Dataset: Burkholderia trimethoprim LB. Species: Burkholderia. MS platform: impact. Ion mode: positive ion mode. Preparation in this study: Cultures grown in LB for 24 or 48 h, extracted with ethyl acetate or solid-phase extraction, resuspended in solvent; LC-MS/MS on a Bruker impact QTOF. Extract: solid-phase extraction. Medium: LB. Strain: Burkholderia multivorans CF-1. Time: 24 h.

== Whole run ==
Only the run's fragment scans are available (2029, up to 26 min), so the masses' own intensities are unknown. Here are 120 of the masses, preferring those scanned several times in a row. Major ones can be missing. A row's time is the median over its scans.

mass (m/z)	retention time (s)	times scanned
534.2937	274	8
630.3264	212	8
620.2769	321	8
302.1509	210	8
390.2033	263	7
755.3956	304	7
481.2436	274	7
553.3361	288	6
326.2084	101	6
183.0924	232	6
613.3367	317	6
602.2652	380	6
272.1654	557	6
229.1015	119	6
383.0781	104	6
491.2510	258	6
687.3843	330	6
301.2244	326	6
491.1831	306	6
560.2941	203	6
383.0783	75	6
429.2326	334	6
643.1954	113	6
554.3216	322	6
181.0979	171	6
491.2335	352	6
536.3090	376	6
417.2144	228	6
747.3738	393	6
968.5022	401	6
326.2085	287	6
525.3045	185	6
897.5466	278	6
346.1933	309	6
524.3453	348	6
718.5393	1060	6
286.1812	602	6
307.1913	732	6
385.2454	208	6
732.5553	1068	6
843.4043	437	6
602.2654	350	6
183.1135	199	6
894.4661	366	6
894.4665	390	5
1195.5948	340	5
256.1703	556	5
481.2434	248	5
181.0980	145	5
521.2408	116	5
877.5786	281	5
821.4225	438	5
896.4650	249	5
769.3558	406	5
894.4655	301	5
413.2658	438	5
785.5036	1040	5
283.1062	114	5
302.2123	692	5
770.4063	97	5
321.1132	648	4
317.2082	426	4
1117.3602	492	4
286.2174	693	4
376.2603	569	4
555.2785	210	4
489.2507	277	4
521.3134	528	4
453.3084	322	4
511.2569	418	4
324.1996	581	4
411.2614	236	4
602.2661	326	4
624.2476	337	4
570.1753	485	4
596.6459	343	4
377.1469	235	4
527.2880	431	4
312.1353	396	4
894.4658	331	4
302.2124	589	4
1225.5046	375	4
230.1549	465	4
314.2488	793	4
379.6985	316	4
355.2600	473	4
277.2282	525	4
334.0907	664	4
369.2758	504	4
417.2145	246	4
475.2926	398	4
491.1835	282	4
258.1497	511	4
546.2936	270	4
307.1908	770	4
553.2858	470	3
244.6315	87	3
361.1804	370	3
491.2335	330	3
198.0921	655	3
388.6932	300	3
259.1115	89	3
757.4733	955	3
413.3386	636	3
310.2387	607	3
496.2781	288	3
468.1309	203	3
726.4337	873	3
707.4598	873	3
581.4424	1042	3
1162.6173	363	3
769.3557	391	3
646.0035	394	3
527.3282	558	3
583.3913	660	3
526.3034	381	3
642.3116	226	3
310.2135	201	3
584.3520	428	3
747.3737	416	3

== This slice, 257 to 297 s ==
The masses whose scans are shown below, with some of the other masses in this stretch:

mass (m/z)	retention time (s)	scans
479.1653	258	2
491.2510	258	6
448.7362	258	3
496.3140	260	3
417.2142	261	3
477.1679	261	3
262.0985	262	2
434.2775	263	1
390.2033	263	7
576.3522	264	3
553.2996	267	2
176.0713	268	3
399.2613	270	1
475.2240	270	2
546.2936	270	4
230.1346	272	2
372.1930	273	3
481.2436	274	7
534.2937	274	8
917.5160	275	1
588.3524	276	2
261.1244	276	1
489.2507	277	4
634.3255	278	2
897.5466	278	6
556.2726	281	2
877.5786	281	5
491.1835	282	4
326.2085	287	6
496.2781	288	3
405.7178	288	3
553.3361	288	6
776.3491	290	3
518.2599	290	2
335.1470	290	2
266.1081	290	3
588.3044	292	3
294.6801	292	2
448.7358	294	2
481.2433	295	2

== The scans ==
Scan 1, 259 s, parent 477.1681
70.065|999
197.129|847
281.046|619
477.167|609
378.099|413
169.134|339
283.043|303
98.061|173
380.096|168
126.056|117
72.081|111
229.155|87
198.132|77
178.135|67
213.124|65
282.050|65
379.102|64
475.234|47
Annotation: Low-mass fragments fit 169.134 C9H17N2O+, 98.061 C5H8NO+, 72.081 C4H10N+, 70.065 C4H8N+. Possible markers: 70.065 (proline immonium). No confident formula. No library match.

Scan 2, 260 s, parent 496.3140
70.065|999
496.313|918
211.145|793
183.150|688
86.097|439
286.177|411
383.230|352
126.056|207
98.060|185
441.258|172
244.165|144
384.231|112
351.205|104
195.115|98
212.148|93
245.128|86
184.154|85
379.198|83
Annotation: Likely formula C24H41N5O6 ([M+H]+, ion C24H42N5O6+).
Structure candidates for C24H41N5O6 [M+H]+, most likely first:
  CCC(C)C(N)C(=O)N1CCCC1C(=O)N1CCCC1C(=O)NC(CCCCNC(C)=O)C(=O)O (in silico), p=0.09
  CC(=O)NCCCCC(NC(=O)C1CCCN1C(=O)C1CCCN1C(=O)C(N)CC(C)C)C(=O)O (in silico), p=0.03
  something else, p=0.88
Peaks:
  496.313 precursor
  383.230 C18H31N4O5+
  379.198 C18H27N4O5+
  351.205 C19H29NO5+•
  286.177 C13H24N3O4+
  244.165 C11H22N3O3+
  211.145 C11H19N2O2+
  183.150 C10H19N2O+
  126.056 C6H8NO2+
  98.060 C5H8NO+
  86.097 C5H12N+
  70.065 C4H8N+

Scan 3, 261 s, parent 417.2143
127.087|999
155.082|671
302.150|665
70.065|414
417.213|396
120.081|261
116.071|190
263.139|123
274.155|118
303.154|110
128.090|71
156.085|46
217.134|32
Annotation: Likely formula C21H28N4O5 ([M+H]+, ion C21H29N4O5+). Class: Polypeptides.
Structure candidates for C21H28N4O5 [M+H]+, most likely first:
  NCC(=O)N1CCCC1C(=O)NC(Cc1ccccc1)C(=O)N1CCCC1C(=O)O (in silico), p=0.21
  something else, p=0.79
Peaks:
  417.213 precursor
  302.150 C16H20N3O3+
  274.155 C15H20N3O2+
  263.139 C14H19N2O3+
  155.082 C7H11N2O2+
  127.087 C6H11N2O+
  120.081 C8H10N+
  116.071 C5H10NO2+
  70.065 C4H8N+

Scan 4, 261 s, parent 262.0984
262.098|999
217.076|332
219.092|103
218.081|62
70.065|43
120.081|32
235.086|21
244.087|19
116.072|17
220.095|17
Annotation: [M+H]+ of C16H11N3O; best candidate, uncertain: 10H-indolo[3,2-b]quinoline-11-carboxamide, NC(=O)c1c2ccccc2nc2c1[nH]c1ccccc12.
Structure candidates for C16H11N3O [M+H]+, most likely first:
  10H-indolo[3,2-b]quinoline-11-carboxamide, NC(=O)c1c2ccccc2nc2c1[nH]c1ccccc12, p=0.63
  something else, p=0.37
Peaks:
  262.098 precursor
  244.087 C16H10N3+
  235.086 C15H11N2O+
  219.092 C15H11N2+
  217.076 C15H9N2+

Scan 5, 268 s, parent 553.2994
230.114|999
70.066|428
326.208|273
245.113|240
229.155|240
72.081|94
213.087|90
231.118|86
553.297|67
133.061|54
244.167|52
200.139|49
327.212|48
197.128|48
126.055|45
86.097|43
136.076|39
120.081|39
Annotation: Likely formula C25H40N6O8 ([M+H]+, ion C25H41N6O8+).
Structure candidates for C25H40N6O8 [M+H]+, most likely first:
  CCC(C)C(NC(=O)C1CCC(=O)N1)C(=O)NC(C(=O)N1CCCC1C(=O)NC(CC(N)=O)C(=O)O)C(C)C (in silico), p=0.16
  CC(C)CC(NC(=O)C1CCC(=O)N1)C(=O)NC(C(=O)N1CCCC1C(=O)NC(CC(N)=O)C(=O)O)C(C)C (in silico), p=0.03
  something else, p=0.81
Peaks:
  553.297 precursor
  326.208 C16H28N3O4+
  245.113 C10H17N2O5+
  244.167 C11H22N3O3+
  230.114 C9H16N3O4+
  229.155 C11H21N2O3+
  213.087 C9H13N2O4+
  200.139 C9H18N3O2+
  197.128 C10H17N2O2+
  133.061 C4H9N2O3+
  126.055 C6H8NO2+
  86.097 C5H12N+
  72.081 C4H10N+
  70.066 C4H8N+

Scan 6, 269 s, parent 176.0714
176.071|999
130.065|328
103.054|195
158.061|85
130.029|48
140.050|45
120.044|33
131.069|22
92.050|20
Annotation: Likely formula C10H9NO2 ([M+H]+, ion C10H10NO2+). Class: Quinolines and derivatives.
Structure candidates for C10H9NO2 [M+H]+, most likely first:
  4-hydroxy-3-methyl-1H-quinolin-2-one, Cc1c(O)c2ccccc2[nH]c1=O, p=0.35
  7-hydroxy-8-methyl-1H-quinolin-2-one, Cc1c(O)ccc2ccc(=O)[nH]c12, p=0.03
  something else, p=0.62
Peaks:
  176.071 precursor
  158.061 C10H8NO+
  140.050 C10H6N+
  130.065 C9H8N+
  120.044 C7H6NO+
  103.054 C8H7+
  92.050 C6H6N+

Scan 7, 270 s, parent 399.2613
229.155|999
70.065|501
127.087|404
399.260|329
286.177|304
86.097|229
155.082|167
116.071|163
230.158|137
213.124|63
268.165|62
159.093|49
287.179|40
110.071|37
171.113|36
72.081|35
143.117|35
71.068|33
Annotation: Likely formula C19H34N4O5 ([M+H]+, ion C19H35N4O5+). Class: Polypeptides.
Structure candidates for C19H34N4O5 [M+H]+, most likely first:
  CC(C)CC(N)C(=O)NCC(=O)N1CCCC1C(=O)NC(CC(C)C)C(=O)O (in silico), p=0.04
  CCC(C)C(NC(=O)C1CCCN1C(=O)CNC(=O)C(N)CC(C)C)C(=O)O (in silico), p=0.03
  CCC(C)C(N)C(=O)NCC(=O)N1CCCC1C(=O)NC(CC(C)C)C(=O)O (in silico), p=0.03
  something else, p=0.90
Peaks:
  399.260 precursor
  286.177 C13H24N3O4+
  268.165 C13H22N3O3+
  229.155 C11H21N2O3+
  213.124 C10H17N2O3+
  159.093 C10H11N2+
  155.082 C7H11N2O2+
  127.087 C6H11N2O+
  116.071 C5H10NO2+
  86.097 C5H12N+
  70.065 C4H8N+

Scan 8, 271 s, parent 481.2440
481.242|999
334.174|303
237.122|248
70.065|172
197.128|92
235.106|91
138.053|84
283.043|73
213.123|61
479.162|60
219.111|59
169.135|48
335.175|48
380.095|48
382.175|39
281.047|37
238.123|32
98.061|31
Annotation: Likely formula C24H34N4O5 ([M+Na]+, ion C24H34N4NaO5+). Class: Polypeptides.
Structure candidates for C24H34N4O5 [M+Na]+, most likely first:
  CC(C)C(N)C(=O)N1CCCC1C(=O)N1CCCC1C(=O)NC(Cc1ccccc1)C(=O)O (in silico), p=0.22
  something else, p=0.78
Peaks:
  481.242 precursor
  382.175 C19H25N3NaO4+
  334.174 C15H25N3NaO4+
  237.122 C10H18N2NaO3+
  235.106 C10H16N2NaO3+
  219.111 C10H16N2NaO2+
  213.123 C10H17N2O3+
  197.128 C10H17N2O2+
  138.053 C5H9NNaO2+
  98.061 C5H8NO+
  70.065 C4H8N+

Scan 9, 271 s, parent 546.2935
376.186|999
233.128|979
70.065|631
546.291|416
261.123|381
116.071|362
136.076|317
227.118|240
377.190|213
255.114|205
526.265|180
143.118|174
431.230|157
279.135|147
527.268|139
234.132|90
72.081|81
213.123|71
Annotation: Ion formula C27H40N5O7+; adduct and structure open. Class: Polypeptides.
Peaks:
  546.291 precursor
  431.230 C22H31N4O5+
  279.135 C14H19N2O4+
  261.123 C12H15N5O2+•
  255.114 C15H15N2O2+
  233.128 C13H17N2O2+
  227.118 C14H15N2O+
  143.118 C7H15N2O+
  136.076 C8H10NO+
  116.071 C5H10NO2+
  72.081 C4H10N+
  70.065 C4H8N+

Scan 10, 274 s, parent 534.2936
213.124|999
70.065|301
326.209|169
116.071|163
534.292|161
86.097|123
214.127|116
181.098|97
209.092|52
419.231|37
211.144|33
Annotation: Likely formula C26H39N5O7 ([M+H]+, ion C26H40N5O7+).
Peaks:
  534.292 precursor
  326.209 C16H28N3O4+
  213.124 C10H17N2O3+
  209.092 C10H13N2O3+
  181.098 C9H13N2O2+
  116.071 C5H10NO2+
  86.097 C5H12N+
  70.065 C4H8N+

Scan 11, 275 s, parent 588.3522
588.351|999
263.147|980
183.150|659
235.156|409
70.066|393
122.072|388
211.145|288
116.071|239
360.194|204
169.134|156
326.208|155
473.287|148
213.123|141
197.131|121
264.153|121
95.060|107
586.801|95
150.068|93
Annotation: Likely formula C29H45N7O6 ([M+H]+, ion C29H46N7O6+).
Peaks:
  588.351 precursor
  473.287 C24H37N6O4+
  326.208 C16H28N3O4+
  263.147 C8H19N6O4+
  235.156 C12H19N4O+
  213.123 C10H17N2O3+
  211.145 C11H19N2O2+
  183.150 C10H19N2O+
  169.134 C9H17N2O+
  122.072 C6H8N3+
  116.071 C5H10NO2+
  95.060 C5H7N2+
  70.066 C4H8N+

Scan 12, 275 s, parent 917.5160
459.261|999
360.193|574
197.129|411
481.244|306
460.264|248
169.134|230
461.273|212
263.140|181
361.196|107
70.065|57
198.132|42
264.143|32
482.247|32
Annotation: Elutes with scan 8, and the two masses fit one molecule, C24H34N4O5, as [M+Na]+ there and [2M+H]+ here. So this ion is probably C48H69N8O10+.
Peaks:
  481.244 C25H37O9+
  461.273 C19H37N6O7+
  360.193 C19H26N3O4+
  263.140 C14H19N2O3+
  197.129 C10H17N2O2+
  169.134 C9H17N2O+
  70.065 C4H8N+

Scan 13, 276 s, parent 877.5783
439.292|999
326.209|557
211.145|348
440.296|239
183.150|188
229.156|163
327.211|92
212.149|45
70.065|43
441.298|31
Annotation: Ion formula probably C44H77N8O10+.
Peaks:
  229.156 C11H21N2O3+
  211.145 C11H19N2O2+
  183.150 C10H19N2O+
  70.065 C4H8N+

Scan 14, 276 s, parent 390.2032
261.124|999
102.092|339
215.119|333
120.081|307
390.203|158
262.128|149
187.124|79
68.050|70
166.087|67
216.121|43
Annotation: Likely formula C20H27N3O5 ([M+H]+, ion C20H28N3O5+). Class: Carboxylic acids and derivatives.
Structure candidates for C20H27N3O5 [M+H]+, most likely first:
  CC(CO)CC(N)C(=O)N1C=CCC1C(=O)NC(Cc1ccccc1)C(=O)O (in silico), p=0.11
  something else, p=0.89
Peaks:
  390.203 precursor
  261.124 C14H17N2O3+
  215.119 C13H15N2O+
  187.124 C12H15N2+
  166.087 C9H12NO2+
  120.081 C8H10N+
  102.092 C5H12NO+
  68.050 C4H6N+

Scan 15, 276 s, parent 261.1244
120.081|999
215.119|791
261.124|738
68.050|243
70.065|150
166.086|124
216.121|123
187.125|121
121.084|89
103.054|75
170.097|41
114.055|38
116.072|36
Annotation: Ion formula C14H17N2O3+; adduct and structure open. Class: Carboxylic acids and derivatives.
Peaks:
  261.124 precursor
  215.119 C13H15N2O+
  170.097 C12H12N+
  166.086 C9H12NO2+
  120.081 C8H10N+
  103.054 C8H7+
  70.065 C4H8N+
  68.050 C4H6N+

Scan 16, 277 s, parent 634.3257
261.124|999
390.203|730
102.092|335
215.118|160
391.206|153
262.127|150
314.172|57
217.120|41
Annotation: Low-mass fragments fit 102.092 C5H12NO+. No confident formula. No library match.

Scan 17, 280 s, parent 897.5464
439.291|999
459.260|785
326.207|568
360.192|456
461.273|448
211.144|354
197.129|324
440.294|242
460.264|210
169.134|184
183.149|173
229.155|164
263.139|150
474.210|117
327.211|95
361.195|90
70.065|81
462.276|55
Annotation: Low-mass fragments fit 169.134 C9H17N2O+, 70.065 C4H8N+. No confident formula. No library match.

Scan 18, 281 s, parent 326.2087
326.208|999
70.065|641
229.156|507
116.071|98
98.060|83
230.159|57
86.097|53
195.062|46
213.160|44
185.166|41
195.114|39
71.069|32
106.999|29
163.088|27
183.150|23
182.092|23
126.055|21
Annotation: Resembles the [M+H]+ spectrum of diprotin A (CCC(C)C(N)C(=O)N1CCCC1C(=O)NC(C(=O)O)C(C)CC, m/z 342.2387); the precursor differs by -CH4. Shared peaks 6, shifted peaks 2. That gives C16H27N3O4 ([M+H]+). Treat the relationship as a lead only.
Peaks:
  326.208 precursor
  229.156 C11H21N2O3+
  195.114 C10H15N2O2+
  183.150 C10H19N2O+
  126.055 C6H8NO2+
  116.071 C5H10NO2+
  98.060 C5H8NO+
  86.097 C5H12N+
  70.065 C4H8N+

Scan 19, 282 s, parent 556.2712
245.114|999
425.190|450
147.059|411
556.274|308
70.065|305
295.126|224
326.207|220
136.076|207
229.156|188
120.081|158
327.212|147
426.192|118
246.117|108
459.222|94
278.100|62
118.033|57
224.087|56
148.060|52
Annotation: Low-mass fragments fit 136.076 C8H10NO+, 120.081 C8H10N+, 70.065 C4H8N+. Possible markers: 136.076 (tyrosine immonium), 120.081 (phenylalanine immonium), 70.065 (proline immonium). No confident formula. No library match.

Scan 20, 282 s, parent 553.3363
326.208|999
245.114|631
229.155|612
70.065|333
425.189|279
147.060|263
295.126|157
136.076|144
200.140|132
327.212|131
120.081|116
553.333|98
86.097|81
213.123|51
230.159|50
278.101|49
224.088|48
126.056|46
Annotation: [M+H]+ of C26H44N6O7; a weak lead is CCC(C)C(NC(=O)C(N)CC(N)=O)C(=O)N1CCCC1C(=O)N1CCCC1C(=O)NC(CC(C)C)C(=O)O or something close to it. Class: Polypeptides.
Structure candidates for C26H44N6O7 [M+H]+, most likely first:
  CCC(C)C(NC(=O)C(N)CC(N)=O)C(=O)N1CCCC1C(=O)N1CCCC1C(=O)NC(CC(C)C)C(=O)O, p=0.24
  CCC(C)C(NC(=O)C1CCCN1C(=O)C1CCCN1C(=O)C(NC(=O)C(N)CC(N)=O)C(C)CC)C(=O)O (in silico), p=0.05
  something else, p=0.71
Peaks:
  553.333 precursor
  326.208 C16H28N3O4+
  295.126 C9H19N4O7+
  245.114 C10H17N2O5+
  229.155 C11H21N2O3+
  224.088 C6H14N3O6+
  213.123 C10H17N2O3+
  200.140 C9H18N3O2+
  136.076 C8H10NO+
  126.056 C6H8NO2+
  120.081 C8H10N+
  86.097 C5H12N+
  70.065 C4H8N+

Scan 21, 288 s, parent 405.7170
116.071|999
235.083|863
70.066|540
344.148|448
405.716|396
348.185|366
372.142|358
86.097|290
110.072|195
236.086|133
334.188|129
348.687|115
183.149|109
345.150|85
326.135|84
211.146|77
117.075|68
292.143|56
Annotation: Low-mass fragments fit 116.071 C5H10NO2+, 110.072 C5H8N3+, 86.097 C5H12N+, 70.066 C4H8N+. Possible markers: 110.072 (histidine immonium), 86.097 (leucine or isoleucine immonium), 70.066 (proline immonium). No confident formula. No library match.

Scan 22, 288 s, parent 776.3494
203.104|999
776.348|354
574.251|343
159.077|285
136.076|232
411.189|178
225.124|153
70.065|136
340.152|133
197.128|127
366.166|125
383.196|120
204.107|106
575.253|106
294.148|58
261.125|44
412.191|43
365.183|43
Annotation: Likely formula C35H49N7O13 ([M+H]+, ion C35H50N7O13+). Class: Polypeptides.
Structure candidates for C35H49N7O13 [M+H]+, most likely first:
  CC(C)CC(NC(=O)C1CCC(=O)N1)C(=O)NC(CC(=O)O)C(=O)NC(C)C(=O)NC(Cc1ccc(O)cc1)C(=O)N1CCCC1C(=O)NC(CO)C(=O)O (in silico), p=0.15
  something else, p=0.85
Peaks:
  776.348 precursor
  411.189 C18H27N4O7+
  366.166 C17H24N3O6+
  365.183 C17H25N4O5+
  261.125 C14H17N2O3+
  225.124 C11H17N2O3+
  197.128 C10H17N2O2+
  159.077 C6H11N2O3+
  136.076 C8H10NO+
  70.065 C4H8N+

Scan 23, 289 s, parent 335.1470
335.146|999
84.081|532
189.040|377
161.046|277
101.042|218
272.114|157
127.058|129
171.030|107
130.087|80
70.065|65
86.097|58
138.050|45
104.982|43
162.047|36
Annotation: Likely Lipoyllysine, NC(CCCCNC(=O)CCCCC1CCSS1)C(=O)O (C14H26N2O3S2, [M+H]+). Class: Dithiolanes.
Structure candidates for C14H26N2O3S2 [M+H]+, most likely first:
  Lipoyllysine, NC(CCCCNC(=O)CCCCC1CCSS1)C(=O)O, p=0.72
  6-amino-2-[5-(dithiolan-3-yl)pentanoylamino]hexanoic acid, NCCCCC(NC(=O)CCCCC1CCSS1)C(=O)O, p=0.04
  something else, p=0.24
Peaks:
  335.146 precursor
  272.114 C13H22NOS2+
  189.040 C8H13OS2+ (*C(=O)CCCCC1CCSS1)
  171.030 C8H11S2+
  161.046 C7H13S2+ (*CCCCC1CCSS1)
  130.087 C6H12NO2+ (*CCCCC(N)C(=O)O)
  127.058 C7H11S+
  104.982 C3H5S2+
  101.042 C5H9S+
  86.097 C5H12N+
  84.081 C5H10N+
  70.065 C4H8N+

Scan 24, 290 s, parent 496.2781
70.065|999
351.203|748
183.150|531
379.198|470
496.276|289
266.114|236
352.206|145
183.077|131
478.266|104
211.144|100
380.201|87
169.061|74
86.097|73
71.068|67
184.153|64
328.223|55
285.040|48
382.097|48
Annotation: Likely formula C23H37N5O7 ([M+H]+, ion C23H38N5O7+). Class: Polypeptides.
Structure candidates for C23H37N5O7 [M+H]+, most likely first:
  CCC(C)C(NC(=O)C1CCCN1C(=O)CNC(=O)C1CCC(=O)N1)C(=O)NC(C(=O)O)C(C)C (in silico), p=0.07
  CC(C)CC(NC(=O)C1CCCN1C(=O)CNC(=O)C1CCC(=O)N1)C(=O)NC(C(=O)O)C(C)C (in silico), p=0.05
  something else, p=0.88
Peaks:
  496.276 precursor
  478.266 C23H36N5O6+
  379.198 C18H27N4O5+
  351.203 C17H27N4O4+
  328.223 C16H30N3O4+
  266.114 C12H16N3O4+
  211.144 C11H19N2O2+
  183.150 C10H19N2O+
  183.077 C8H11N2O3+
  169.061 C7H9N2O3+
  86.097 C5H12N+
  70.065 C4H8N+

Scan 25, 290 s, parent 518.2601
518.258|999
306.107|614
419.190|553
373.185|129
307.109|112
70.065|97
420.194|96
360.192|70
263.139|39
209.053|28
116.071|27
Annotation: Elutes with scan 24, and together they fit one molecule, C23H37N5O7, as [M+H]+ there and [M+Na]+ here. So this ion is probably C23H37N5NaO7+.
Structure candidates for C23H37N5O7 [M+Na]+, most likely first:
  CCC(C)C(NC(=O)C1CCCN1C(=O)CNC(=O)C1CCC(=O)N1)C(=O)NC(C(=O)O)C(C)C (in silico), p=0.15
  CC(C)CC(NC(=O)C1CCCN1C(=O)CNC(=O)C1CCC(=O)N1)C(=O)NC(C(=O)O)C(C)C (in silico), p=0.07
  something else, p=0.78
Peaks:
  518.258 precursor
  419.190 C18H28N4NaO6+
  373.185 C17H26N4NaO4+
  360.192 C19H26N3O4+
  306.107 C12H17N3NaO5+
  263.139 C14H19N2O3+
  209.053 C4H9N4O6+
  116.071 C5H10NO2+
  70.065 C4H8N+

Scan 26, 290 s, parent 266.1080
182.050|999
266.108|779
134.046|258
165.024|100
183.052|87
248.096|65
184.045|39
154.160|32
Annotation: Likely CSc1nc(NCC=C(C)CO)c2[nH]cnc2n1 (C11H15N5OS, [M+H]+). Class: Imidazopyrimidines.
Structure candidates for C11H15N5OS [M+H]+, most likely first:
  CSc1nc(NCC=C(C)CO)c2[nH]cnc2n1, p=0.73
  something else, p=0.27
Peaks:
  266.108 precursor
  248.096 C11H14N5S+
  182.050 C6H8N5S+ (*Nc1nc(SC)nc2nc[nH]c12)
  165.024 C8H7NOS+•
  134.046 C5H4N5+

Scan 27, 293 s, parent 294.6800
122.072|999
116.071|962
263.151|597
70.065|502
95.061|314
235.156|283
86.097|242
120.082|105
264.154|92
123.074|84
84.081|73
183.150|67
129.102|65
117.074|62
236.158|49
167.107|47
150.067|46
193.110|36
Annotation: Low-mass fragments fit 86.097 C5H12N+, 84.081 C5H10N+, 70.065 C4H8N+. Possible markers: 86.097 (leucine or isoleucine immonium), 70.065 (proline immonium). No confident formula. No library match.

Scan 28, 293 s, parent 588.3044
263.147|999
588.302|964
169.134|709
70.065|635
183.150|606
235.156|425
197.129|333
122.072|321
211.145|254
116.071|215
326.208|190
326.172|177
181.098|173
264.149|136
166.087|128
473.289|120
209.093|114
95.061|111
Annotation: Ion formula C29H42N5O8+; adduct and structure open.
Peaks:
  588.302 precursor
  473.289 C26H39N3O5+•
  326.208 C16H28N3O4+
  326.172 C15H24N3O5+
  235.156 C12H19N4O+
  211.145 C11H19N2O2+
  209.093 C10H13N2O3+
  197.129 C10H17N2O2+
  183.150 C10H19N2O+
  181.098 C9H13N2O2+
  169.134 C9H17N2O+
  166.087 C9H12NO2+
  122.072 C6H8N3+
  116.071 C5H10NO2+
  95.061 C5H7N2+
  70.065 C4H8N+

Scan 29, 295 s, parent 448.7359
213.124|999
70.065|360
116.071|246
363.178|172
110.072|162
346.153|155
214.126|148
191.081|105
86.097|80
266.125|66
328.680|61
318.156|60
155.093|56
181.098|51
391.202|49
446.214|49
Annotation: Low-mass fragments fit 155.093 C6H11N4O+, 116.071 C5H10NO2+, 110.072 C5H8N3+, 70.065 C4H8N+. Possible markers: 110.072 (histidine immonium), 70.065 (proline immonium). No confident formula. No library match.

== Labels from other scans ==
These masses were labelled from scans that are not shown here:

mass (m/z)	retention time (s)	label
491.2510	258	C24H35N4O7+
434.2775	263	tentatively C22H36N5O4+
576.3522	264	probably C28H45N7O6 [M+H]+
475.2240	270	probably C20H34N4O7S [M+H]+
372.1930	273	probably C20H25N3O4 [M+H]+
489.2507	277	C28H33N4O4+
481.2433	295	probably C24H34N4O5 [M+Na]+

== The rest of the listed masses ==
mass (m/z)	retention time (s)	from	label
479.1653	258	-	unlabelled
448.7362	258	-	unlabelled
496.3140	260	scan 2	probably C24H41N5O6 [M+H]+
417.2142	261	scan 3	probably C21H28N4O5 [M+H]+
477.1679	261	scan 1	unlabelled
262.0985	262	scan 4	tentatively 10H-indolo[3,2-b]quinoline-11-carboxamide, C16H11N3O [M+H]+
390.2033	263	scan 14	probably C20H27N3O5 [M+H]+
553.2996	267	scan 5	probably C25H40N6O8 [M+H]+
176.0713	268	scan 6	probably C10H9NO2 [M+H]+
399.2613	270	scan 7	probably C19H34N4O5 [M+H]+
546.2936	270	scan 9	C27H40N5O7+
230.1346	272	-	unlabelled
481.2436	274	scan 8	probably C24H34N4O5 [M+Na]+
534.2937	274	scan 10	probably C26H39N5O7 [M+H]+
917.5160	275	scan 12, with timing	probably [2M+H]+ of the molecule that gives 481.2436 (C24H34N4O5)
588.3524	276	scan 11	probably C29H45N7O6 [M+H]+
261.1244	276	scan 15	C14H17N2O3+
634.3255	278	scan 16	unlabelled
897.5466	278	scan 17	unlabelled
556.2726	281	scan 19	unlabelled
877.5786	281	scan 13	tentatively C44H77N8O10+
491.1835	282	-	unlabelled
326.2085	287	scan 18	probably C16H27N3O4 [M+H]+
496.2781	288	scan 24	probably C23H37N5O7 [M+H]+
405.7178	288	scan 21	unlabelled
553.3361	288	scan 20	tentatively CCC(C)C(NC(=O)C(N)CC(N)=O)C(=O)N1CCCC1C(=O)N1CCCC1C(=O)NC(CC(C)C)C(=O)O or an isomer, C26H44N6O7 [M+H]+
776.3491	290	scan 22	probably C35H49N7O13 [M+H]+
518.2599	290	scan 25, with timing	probably [M+Na]+ of the molecule that gives 496.2781 (C23H37N5O7)
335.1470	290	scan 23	likely Lipoyllysine, C14H26N2O3S2 [M+H]+
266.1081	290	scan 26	likely CSc1nc(NCC=C(C)CO)c2[nH]cnc2n1, C11H15N5OS [M+H]+
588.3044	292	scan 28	C29H42N5O8+
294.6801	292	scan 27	unlabelled
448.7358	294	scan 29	unlabelled

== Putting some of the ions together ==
- At 274 s, 2 masses probably come from one molecule, C24H34N4O5: 481.2436 [M+Na]+ and 917.5160 [2M+H]+.
- At 288 s, 2 masses probably come from one molecule, C23H37N5O7: 496.2781 [M+H]+ and 518.2599 [M+Na]+.